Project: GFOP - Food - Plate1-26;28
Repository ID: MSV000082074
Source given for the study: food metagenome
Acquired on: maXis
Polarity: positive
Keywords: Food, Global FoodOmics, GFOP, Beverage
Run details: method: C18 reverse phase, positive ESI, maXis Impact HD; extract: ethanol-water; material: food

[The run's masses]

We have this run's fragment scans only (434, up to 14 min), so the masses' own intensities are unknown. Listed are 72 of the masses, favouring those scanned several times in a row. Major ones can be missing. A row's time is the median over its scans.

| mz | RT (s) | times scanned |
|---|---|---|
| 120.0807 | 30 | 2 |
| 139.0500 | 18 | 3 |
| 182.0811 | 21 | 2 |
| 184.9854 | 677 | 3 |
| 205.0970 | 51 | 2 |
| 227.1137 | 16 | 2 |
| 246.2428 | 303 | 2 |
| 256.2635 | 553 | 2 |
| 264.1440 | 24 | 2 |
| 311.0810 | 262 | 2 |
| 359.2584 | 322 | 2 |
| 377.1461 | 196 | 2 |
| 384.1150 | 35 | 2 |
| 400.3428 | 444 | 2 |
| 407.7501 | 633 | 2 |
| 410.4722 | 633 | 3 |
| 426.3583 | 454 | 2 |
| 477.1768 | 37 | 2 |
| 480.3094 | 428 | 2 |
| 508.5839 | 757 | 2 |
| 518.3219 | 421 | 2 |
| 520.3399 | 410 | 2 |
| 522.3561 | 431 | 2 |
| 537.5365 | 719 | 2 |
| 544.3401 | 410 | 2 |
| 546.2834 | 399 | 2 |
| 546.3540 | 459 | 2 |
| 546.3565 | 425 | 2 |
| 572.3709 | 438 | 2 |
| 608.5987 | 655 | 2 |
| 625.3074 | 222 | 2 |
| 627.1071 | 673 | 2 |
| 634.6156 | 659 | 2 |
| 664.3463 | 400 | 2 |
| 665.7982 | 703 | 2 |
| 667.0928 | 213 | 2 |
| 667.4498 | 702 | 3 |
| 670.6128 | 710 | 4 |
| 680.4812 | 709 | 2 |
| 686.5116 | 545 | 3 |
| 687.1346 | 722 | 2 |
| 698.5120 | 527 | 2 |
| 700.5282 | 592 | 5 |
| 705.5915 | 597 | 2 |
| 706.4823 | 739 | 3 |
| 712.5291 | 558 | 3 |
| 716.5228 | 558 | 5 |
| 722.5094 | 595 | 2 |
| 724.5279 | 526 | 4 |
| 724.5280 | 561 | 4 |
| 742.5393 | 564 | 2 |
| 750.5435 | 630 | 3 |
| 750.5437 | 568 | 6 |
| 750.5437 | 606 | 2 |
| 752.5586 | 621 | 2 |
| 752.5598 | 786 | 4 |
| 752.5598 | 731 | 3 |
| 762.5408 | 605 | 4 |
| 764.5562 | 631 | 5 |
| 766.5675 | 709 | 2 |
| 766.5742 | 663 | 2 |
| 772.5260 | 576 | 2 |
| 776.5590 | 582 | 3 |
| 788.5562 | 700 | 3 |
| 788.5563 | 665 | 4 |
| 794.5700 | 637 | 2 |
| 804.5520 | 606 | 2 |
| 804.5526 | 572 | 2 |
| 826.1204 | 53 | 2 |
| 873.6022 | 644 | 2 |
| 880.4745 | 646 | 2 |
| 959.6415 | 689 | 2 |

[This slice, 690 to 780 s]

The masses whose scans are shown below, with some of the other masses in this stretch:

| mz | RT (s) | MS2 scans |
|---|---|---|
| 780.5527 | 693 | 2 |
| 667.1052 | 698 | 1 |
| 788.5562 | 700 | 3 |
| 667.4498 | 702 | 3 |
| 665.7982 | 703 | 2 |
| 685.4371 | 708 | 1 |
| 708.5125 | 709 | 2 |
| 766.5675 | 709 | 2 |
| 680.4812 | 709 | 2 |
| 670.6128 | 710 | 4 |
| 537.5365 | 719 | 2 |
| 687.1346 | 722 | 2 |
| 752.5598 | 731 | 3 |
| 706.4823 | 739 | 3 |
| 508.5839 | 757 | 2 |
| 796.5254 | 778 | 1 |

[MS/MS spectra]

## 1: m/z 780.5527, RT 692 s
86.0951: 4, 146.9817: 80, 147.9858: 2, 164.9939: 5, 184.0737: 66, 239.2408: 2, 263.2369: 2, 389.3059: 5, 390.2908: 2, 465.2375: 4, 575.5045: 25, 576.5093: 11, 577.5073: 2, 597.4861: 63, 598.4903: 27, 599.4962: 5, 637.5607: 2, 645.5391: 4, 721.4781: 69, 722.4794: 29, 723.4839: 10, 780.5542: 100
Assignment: A weak lead: PC 34:2, C42H80NO8P, [M+Na]+. Confidence 0.61.
Peak assignments: 146.9817 C2H5NaO4P+ | 389.3059 C25H41O3+ | 465.2375 C23H39NaO6P+ | 575.5045 C37H67O4+ | 645.5391 C41H74O3P+ | 721.4781 C39H71NaO8P+ (loss of C3H9N) | 780.5542 C42H80NNaO8P+ precursor

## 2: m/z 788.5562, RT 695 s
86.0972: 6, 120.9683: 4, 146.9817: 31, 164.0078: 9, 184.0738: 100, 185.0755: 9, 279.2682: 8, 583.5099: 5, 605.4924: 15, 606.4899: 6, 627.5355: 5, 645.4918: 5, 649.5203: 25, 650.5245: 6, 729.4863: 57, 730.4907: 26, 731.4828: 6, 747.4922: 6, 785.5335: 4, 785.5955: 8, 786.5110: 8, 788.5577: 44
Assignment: Ion formula probably C44H80NNaO7P+. Confidence 0.58. Class: Glycerophospholipids.
Peak assignments: 86.0972 C5H12N+ | 120.9683 C2H2O4P+ | 146.9817 C2H5NaO4P+ | 164.0078 C2H8NNaO4P+ | 279.2682 C19H35O+ | 583.5099 C39H67O3+ | 627.5355 C41H71O4+ | 649.5203 C43H69O4+ | 788.5577 C44H80NNaO7P+ precursor

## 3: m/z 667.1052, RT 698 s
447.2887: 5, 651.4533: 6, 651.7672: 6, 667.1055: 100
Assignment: Likely inorganic or metal-containing ion. This scan alone may not settle the call. Confidence 0.63.

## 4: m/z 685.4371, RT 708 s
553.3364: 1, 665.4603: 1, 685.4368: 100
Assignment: Ion formula probably C42H63NaO4P+. This ion alone may not settle the call.

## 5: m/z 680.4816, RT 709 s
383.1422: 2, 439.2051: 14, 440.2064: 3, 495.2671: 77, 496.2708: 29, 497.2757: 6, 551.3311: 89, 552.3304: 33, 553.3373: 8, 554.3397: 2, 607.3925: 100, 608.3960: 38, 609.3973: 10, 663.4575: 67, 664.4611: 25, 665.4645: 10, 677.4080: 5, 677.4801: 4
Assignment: Likely Tris(2,4-di-tert-butylphenyl)phosphate, CC(C)(C)c1ccc(OP(=O)(Oc2ccc(C(C)(C)C)cc2C(C)(C)C)Oc2ccc(C(C)(C)C)cc2C(C)(C)C)c(C(C)(C)C)c1 (C42H63O4P, [M+NH4]+). Confidence 0.80. Class: Organic phosphoric acids and derivatives.
Candidates for C42H63O4P [M+NH4]+, with the chance of each: 0.80 Tris(2,4-di-tert-butylphenyl)phosphate, CC(C)(C)c1ccc(OP(=O)(Oc2ccc(C(C)(C)C)cc2C(C)(C)C)Oc2ccc(C(C)(C)C)cc2C(C)(C)C)c(C(C)(C)C)c1 | 0.20 other
Peak assignments: 495.2671 C30H40O4P+ | 607.3925 C38H56O4P+ (loss of C4H11N)

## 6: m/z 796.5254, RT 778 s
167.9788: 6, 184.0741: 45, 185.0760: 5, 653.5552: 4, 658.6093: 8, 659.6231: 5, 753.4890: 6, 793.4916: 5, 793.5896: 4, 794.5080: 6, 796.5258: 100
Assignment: Probably PC 34:2, C42H80NO8P, as [M+K]+. This ion alone may not settle the call. Confidence 0.76.

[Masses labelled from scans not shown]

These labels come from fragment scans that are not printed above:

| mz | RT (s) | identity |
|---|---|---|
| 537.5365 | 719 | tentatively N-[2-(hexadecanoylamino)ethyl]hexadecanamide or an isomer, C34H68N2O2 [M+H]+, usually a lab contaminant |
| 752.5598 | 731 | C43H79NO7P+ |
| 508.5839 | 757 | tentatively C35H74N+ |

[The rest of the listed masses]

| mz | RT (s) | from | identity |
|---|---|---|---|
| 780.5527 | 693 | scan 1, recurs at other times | tentatively PC 34:2, C42H80NO8P [M+Na]+ (perhaps background, or a peak's tail) |
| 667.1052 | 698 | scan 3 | probably an inorganic or metal-containing ion |
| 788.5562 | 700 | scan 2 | tentatively C44H80NNaO7P+ |
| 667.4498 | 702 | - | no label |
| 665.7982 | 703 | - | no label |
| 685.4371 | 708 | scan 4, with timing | probably [M+Na]+ of the molecule that gives 680.4812 (likely Tris(2,4-di-tert-butylphenyl)phosphate), usually a lab contaminant |
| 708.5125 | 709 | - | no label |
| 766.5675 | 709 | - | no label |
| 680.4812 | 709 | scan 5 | likely Tris(2,4-di-tert-butylphenyl)phosphate, C42H63O4P [M+NH4]+, usually a lab contaminant |
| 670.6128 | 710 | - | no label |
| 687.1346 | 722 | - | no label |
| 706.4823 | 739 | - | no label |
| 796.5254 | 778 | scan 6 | likely PC 34:2, C42H80NO8P [M+K]+ |

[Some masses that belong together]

- At 709 s, 2 masses probably come from one molecule, likely Tris(2,4-di-tert-butylphenyl)phosphate (C42H63O4P), usually a lab contaminant: 680.4812 [M+NH4]+ and 685.4371 [M+Na]+.